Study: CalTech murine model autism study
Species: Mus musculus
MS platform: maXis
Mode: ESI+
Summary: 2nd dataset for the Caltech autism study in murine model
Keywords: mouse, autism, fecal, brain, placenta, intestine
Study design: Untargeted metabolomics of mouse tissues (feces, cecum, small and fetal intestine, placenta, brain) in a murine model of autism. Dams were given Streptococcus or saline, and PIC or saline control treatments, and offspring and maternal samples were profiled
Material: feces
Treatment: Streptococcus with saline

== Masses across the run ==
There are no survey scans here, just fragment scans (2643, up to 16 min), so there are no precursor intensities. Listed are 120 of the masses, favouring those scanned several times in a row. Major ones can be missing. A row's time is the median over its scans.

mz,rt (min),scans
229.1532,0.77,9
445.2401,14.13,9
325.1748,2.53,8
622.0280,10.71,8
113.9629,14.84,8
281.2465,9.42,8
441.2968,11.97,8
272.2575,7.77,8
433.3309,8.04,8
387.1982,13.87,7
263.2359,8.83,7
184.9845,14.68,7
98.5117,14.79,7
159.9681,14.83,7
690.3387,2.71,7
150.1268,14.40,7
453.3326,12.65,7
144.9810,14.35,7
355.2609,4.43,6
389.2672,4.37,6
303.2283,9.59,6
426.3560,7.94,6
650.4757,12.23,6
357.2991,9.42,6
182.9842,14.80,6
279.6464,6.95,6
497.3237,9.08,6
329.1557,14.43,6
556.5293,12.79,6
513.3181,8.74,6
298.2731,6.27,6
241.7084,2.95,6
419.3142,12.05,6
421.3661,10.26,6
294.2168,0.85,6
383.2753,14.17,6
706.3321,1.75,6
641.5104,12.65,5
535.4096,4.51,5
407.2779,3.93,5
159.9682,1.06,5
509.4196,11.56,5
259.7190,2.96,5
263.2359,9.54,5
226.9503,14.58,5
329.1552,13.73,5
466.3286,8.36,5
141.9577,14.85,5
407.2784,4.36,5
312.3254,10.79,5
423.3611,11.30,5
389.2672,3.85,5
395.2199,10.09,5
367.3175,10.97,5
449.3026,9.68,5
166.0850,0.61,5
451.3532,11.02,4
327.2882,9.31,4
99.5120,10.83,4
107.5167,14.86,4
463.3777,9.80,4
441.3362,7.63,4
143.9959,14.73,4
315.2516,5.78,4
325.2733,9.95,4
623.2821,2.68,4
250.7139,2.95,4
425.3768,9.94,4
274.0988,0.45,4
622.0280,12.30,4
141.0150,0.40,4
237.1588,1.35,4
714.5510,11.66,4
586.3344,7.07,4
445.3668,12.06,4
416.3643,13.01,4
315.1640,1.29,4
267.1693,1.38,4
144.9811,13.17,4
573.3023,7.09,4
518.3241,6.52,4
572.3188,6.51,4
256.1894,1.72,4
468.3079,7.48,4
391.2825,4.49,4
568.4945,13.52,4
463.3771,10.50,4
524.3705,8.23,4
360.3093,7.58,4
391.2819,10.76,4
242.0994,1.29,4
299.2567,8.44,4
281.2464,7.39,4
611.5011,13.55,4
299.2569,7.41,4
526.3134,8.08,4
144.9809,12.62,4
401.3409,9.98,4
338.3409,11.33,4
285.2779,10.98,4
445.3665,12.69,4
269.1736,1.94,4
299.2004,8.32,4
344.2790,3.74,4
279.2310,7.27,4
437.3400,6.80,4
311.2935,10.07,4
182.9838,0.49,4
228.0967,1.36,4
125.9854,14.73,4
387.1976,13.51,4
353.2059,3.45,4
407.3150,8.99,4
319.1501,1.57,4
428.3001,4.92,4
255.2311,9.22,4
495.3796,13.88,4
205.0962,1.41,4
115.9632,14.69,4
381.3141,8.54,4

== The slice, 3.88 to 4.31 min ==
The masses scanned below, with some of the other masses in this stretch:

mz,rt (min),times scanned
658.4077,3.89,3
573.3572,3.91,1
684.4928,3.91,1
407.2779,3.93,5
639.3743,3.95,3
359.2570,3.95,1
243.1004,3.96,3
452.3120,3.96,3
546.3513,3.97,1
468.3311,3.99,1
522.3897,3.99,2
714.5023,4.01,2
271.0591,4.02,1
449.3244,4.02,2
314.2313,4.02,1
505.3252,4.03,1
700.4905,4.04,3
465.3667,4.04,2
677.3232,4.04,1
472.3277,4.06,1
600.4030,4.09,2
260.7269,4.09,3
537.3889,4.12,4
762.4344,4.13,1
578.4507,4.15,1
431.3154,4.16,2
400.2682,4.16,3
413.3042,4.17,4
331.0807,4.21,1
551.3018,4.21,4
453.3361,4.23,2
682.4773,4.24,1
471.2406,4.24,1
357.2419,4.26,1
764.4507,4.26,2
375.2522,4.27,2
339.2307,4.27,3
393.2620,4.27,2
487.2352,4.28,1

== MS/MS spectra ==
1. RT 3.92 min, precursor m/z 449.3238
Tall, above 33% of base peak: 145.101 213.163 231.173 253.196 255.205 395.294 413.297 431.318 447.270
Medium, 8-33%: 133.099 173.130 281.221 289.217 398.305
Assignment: Best ion formula, uncertain: C27H45O5+.

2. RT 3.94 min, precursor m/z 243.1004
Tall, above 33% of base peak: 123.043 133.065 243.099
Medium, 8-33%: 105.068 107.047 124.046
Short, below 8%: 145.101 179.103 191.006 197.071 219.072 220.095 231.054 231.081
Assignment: C15H15O3+; most likely C15H14O3 as [M+H]+. No structure assigned. A better scan would help confirm this. (p = 0.81).
Chance of each structure for C15H14O3 [M+H]+: Equol, Oc1ccc(C2COc3cc(O)ccc3C2)cc1, p=0.31 | 3-(3-hydroxyphenyl)-3,4-dihydro-2H-1-benzopyran-7-ol, Oc1cccc(C2COc3cc(O)ccc3C2)c1, p=0.04 | not listed, p=0.65

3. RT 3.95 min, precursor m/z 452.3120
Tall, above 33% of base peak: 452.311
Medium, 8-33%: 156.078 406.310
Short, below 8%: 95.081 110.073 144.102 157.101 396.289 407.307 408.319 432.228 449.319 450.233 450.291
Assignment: Best ion formula, uncertain: C24H42N3O5+. A better scan would help confirm this.

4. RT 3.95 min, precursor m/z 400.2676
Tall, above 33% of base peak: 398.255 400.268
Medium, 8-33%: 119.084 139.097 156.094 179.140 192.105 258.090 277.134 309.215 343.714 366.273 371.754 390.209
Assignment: Low-mass fragments fit 139.097 C6H11N4+, 119.084 C9H11+.

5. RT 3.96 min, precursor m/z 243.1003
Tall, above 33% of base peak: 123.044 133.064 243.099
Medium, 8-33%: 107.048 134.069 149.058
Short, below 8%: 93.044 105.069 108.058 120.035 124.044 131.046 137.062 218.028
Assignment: Assigned ions: 133.064 C9H9O+, 123.044 C7H7O2+. C15H14O3, seen as [M+H]+. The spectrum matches Equol, Oc1ccc(C2COc3cc(O)ccc3C2)cc1 (MSI level 2). Belongs to Isoflavonoids.

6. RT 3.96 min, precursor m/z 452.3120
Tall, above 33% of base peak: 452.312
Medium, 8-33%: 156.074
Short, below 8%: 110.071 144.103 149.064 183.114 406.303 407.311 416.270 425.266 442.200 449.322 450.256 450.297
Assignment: Best ion formula, uncertain: C24H42N3O5+. A better scan would help confirm this.

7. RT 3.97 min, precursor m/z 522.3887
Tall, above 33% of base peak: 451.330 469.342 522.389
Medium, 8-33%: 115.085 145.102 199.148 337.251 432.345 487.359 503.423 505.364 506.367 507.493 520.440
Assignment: C29H52N3O5+; most likely C29H48N2O5 as [M+NH4]+. No structure assigned. (p = 0.92). Likely class: Steroids and steroid derivatives.
Chance of each structure: C=CC(=O)NCCNC(=O)CCC(C)C1CCC2C3C(O)CC4CC(O)CCC4(C)C3CC(O)C12C as [M+NH4]+, p=0.20 | CC(CCC(=O)NCCCCNC(N)=O)C1CCC2C3C(O)C(O)C4CC(O)CCC4(C)C3CCC12C as [M+H]+, p=0.08 | CC(CCC(=O)N1CCCC1C(N)=O)C1CCC2C3C(O)CC4CC(O)CCC4(C)C3CC(O)C12C as [M+NH4]+ (in silico), p=0.04 | not listed, p=0.68

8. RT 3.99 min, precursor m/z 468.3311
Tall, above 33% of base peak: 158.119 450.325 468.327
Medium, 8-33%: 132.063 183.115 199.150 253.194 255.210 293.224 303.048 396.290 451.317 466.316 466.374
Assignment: Best ion formula, uncertain: C26H46NO6+.

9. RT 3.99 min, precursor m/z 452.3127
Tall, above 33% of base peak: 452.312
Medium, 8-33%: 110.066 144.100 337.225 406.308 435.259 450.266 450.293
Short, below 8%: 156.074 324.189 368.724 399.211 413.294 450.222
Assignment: Best ion formula, uncertain: C24H42N3O5+. A better scan would help confirm this.

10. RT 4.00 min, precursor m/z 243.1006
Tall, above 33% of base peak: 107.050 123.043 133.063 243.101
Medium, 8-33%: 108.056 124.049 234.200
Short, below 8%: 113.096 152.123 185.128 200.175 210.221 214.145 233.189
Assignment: C15H15O3+; most likely C15H14O3 as [M+H]+. No structure assigned.

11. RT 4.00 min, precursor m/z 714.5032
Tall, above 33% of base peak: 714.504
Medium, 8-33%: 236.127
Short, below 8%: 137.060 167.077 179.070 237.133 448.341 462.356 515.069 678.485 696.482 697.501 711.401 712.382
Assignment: Tentative formulas, best first: C39H73NO8P+, score 0.44. Low-mass fragments fit 137.060 C8H9O2+.

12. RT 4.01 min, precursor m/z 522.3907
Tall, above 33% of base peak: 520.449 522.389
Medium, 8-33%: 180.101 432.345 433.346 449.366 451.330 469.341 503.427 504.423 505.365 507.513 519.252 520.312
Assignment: Composition C29H52N3O5+; not identified further. A better scan would help confirm this.

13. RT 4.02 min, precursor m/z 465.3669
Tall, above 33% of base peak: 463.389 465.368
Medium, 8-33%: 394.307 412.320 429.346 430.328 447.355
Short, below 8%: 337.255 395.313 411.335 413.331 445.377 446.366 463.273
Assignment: Assigned ions: 429.346 C27H45N2O2+, 412.320 C27H42NO2+, 394.307 C27H40NO+. Best ion formula, uncertain: C27H49N2O4+. (p = 0.83) Likely class: Steroids and steroid derivatives.

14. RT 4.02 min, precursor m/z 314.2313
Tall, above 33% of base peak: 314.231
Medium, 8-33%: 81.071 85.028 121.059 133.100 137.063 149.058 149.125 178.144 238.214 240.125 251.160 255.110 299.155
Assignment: Best ion formula, uncertain: C17H32NO4+.

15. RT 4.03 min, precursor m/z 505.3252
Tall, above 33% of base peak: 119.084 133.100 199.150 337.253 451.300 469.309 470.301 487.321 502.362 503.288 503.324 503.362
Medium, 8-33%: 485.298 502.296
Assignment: Low-mass fragments fit 133.100 C10H13+, 119.084 C9H11+.

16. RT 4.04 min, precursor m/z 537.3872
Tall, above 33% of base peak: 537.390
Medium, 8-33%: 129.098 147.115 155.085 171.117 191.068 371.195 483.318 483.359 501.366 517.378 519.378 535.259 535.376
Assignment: Composition C30H53N2O6+; not identified further. A better scan would help confirm this.

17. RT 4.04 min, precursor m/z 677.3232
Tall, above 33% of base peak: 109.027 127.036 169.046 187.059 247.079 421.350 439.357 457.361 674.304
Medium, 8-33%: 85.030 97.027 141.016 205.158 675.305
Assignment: No annotation.

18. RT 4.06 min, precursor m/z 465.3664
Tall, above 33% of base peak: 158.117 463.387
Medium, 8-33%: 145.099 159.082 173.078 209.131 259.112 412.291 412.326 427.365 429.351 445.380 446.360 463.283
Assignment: Best ion formula, uncertain: C27H49N2O4+. A better scan would help confirm this. Much of the strong signal is not assigned to this ion.

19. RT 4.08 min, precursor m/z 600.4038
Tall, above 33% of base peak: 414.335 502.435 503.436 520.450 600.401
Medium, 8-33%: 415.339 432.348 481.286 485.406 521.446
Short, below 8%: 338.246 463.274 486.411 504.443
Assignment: Best ion formula, uncertain: C31H58N3O6S+. (p = 0.58) Likely class: Steroids and steroid derivatives.

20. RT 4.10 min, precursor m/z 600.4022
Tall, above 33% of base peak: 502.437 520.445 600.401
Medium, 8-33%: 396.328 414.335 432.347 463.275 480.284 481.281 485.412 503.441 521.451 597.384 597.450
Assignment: Peaks explained: 520.445 C31H58N3O3+, 502.437 C31H56N3O2+. Best ion formula, uncertain: C31H58N3O6S+. (p = 0.63) Likely class: Steroids and steroid derivatives.

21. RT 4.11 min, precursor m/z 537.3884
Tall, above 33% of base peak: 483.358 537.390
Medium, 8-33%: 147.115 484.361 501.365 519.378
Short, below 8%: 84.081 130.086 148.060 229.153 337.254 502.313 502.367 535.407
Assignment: Assigned product ions: 519.378 C30H51N2O5+, 501.365 C30H49N2O4+, 483.358 C30H47N2O3+. [M+H]+ of C30H52N2O6; best candidate, uncertain: Lys-CA, CC(CCC(=O)NC(CCCCN)C(=O)O)C1CCC2C3C(O)CC4CC(O)CCC4(C)C3CC(O)C12C. (p = 0.53). Likely class: Steroids and steroid derivatives.
Chance of each structure for C30H52N2O6 [M+H]+: Lys-CA, CC(CCC(=O)NC(CCCCN)C(=O)O)C1CCC2C3C(O)CC4CC(O)CCC4(C)C3CC(O)C12C, p=0.53 | not listed, p=0.47

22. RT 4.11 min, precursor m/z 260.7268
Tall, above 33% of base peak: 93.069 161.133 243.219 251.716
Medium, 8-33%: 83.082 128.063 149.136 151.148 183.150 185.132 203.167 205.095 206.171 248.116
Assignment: No annotation.

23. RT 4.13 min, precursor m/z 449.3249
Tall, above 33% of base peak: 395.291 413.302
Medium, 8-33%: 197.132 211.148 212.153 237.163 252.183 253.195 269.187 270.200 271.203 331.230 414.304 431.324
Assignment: Composition C27H45O5+; not identified further. A better scan would help confirm this. (p = 0.95)

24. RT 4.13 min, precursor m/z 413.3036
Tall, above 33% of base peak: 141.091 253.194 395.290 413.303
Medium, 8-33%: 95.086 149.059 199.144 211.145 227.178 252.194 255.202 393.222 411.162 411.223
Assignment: Assigned ions: 395.290 C27H39O2+, 141.091 C8H13O2+. Best ion formula, uncertain: C27H41O3+.

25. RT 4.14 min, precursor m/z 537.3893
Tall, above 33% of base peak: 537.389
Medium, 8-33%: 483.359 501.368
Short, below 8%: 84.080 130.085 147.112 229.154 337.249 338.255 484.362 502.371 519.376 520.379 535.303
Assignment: Putatively Lys-CA (C30H52N2O6, [M+H]+): O=C(CCC(C)C1CCC2C3C(O)CC4CC(O)CCC4(C)C3CC(O)C12C)NC(CCCCN)C(=O)O

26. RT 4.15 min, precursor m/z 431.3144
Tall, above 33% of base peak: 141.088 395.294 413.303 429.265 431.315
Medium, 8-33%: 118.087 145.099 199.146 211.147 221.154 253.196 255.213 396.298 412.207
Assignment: Composition C27H43O4+; not identified further.

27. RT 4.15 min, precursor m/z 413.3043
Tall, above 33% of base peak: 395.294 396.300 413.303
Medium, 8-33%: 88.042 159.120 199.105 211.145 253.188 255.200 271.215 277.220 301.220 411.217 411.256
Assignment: C27H41O3+; most likely C27H40O3 as [M+H]+. No structure assigned. Much of the strong signal is not assigned to this ion.

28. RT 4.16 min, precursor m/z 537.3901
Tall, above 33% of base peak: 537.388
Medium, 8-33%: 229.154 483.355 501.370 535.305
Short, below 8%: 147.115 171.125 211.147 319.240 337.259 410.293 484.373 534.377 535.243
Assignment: Peaks explained: 483.355 C30H47N2O3+, 229.154 C11H21N2O3+, 211.147 C16H19+. Best ion formula, uncertain: C30H53N2O6+.

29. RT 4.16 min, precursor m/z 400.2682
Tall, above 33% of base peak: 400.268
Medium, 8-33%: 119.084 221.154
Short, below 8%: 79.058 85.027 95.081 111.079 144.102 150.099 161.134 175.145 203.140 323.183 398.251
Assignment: [M+H]+ of CAR 14:2;O2, C21H37NO6 (rule-based lipid annotation).

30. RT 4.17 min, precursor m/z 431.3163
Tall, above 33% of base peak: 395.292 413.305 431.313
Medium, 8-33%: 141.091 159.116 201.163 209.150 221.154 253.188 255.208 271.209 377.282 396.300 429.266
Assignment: Composition C27H43O4+; not identified further. (p = 1.00) Likely class: Steroids and steroid derivatives.

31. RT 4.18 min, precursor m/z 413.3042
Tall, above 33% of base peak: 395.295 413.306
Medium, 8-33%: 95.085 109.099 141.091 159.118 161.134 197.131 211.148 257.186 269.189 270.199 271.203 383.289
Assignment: Low-mass fragments fit 141.091 C8H13O2+, 95.085 C7H11+.

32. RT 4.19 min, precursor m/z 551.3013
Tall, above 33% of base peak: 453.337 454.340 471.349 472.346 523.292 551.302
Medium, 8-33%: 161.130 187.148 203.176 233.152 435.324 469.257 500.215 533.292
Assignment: Best ion formula, uncertain: C30H47O7S+.

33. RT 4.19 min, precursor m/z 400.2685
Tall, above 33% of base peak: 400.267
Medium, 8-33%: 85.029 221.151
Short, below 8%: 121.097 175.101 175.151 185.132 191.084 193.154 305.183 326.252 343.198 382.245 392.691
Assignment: Best ion formula, uncertain: C21H38NO6+.

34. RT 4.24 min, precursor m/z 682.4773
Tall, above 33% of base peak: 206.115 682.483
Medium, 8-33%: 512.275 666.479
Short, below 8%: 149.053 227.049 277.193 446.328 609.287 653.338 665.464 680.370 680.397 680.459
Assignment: No annotation.

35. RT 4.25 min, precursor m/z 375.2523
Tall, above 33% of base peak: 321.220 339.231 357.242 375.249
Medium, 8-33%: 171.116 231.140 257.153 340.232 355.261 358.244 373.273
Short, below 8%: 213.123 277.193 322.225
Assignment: Composition C23H35O4+; not identified further. (p = 1.00).
Chance of each structure for C23H34O4 [M+H]+: Digitoxigenin, CC12CCC(O)CC1CCC1C2CCC2(C)C(C3=CC(=O)OC3)CCC12O, p=0.05 | CC12CCC(O)CC1CCC1C2CC(O)C2(C)C(C3=CC(=O)OC3)CCC12, p=0.04 | CC12CCC(O)CC1CCC1(O)C2CCC2(C)C(C3=CC(=O)OC3)CCC21, p=0.04 | CC(CC(=O)O)C1CCC2C3C(=O)CC4CC(=O)CCC4(C)C3CCC12C, p=0.04 | Calcitroate, C=C1C(=CC=C2CCCC3(C)C2CCC3C(C)CC(=O)O)CC(O)CC1O, p=0.04 | not listed, p=0.79

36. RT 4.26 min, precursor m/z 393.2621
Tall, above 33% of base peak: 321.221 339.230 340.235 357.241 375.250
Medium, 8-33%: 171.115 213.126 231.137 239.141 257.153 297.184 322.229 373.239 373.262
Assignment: Fragments: 375.250 C23H35O4+, 357.241 C23H33O3+, 339.230 C23H31O2+, 321.221 C23H29O+. Composition C23H37O5+; not identified further. (p = 0.99) Likely class: Steroids and steroid derivatives.

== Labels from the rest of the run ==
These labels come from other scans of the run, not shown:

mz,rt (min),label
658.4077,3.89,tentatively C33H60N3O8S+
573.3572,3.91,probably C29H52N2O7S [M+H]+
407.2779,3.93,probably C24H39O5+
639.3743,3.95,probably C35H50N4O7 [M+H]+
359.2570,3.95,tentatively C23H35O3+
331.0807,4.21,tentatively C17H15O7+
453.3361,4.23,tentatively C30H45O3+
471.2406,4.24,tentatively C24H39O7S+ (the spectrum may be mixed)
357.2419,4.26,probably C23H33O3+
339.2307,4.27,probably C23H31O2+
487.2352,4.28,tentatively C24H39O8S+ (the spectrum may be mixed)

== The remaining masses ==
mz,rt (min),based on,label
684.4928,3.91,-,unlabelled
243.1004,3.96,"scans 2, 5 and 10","putatively Equol, C15H14O3 [M+H]+"
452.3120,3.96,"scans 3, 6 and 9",tentatively C24H42N3O5+
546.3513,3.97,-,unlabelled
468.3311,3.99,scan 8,tentatively C26H46NO6+
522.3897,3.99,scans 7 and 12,probably C29H48N2O5 [M+NH4]+
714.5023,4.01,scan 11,unlabelled
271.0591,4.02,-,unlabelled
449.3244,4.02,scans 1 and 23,tentatively C27H45O5+
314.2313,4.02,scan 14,tentatively C17H32NO4+
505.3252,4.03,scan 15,unlabelled
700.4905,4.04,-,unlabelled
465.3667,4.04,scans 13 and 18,tentatively C27H49N2O4+
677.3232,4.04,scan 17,unlabelled
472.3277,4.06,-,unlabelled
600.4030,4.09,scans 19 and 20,tentatively C31H58N3O6S+
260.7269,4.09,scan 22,unlabelled
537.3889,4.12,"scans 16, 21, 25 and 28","putatively Lys-CA, C30H52N2O6 [M+H]+"
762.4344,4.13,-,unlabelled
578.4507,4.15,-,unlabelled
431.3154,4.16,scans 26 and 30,probably C27H43O4+
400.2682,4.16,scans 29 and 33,"CAR 14:2;O2, C21H37NO6 [M+H]+"
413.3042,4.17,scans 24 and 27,probably C27H40O3 [M+H]+ (the spectrum may be mixed)
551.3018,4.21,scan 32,tentatively C30H47O7S+
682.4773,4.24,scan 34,unlabelled
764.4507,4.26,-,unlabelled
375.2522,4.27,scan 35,C23H35O4+
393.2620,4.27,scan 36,C23H37O5+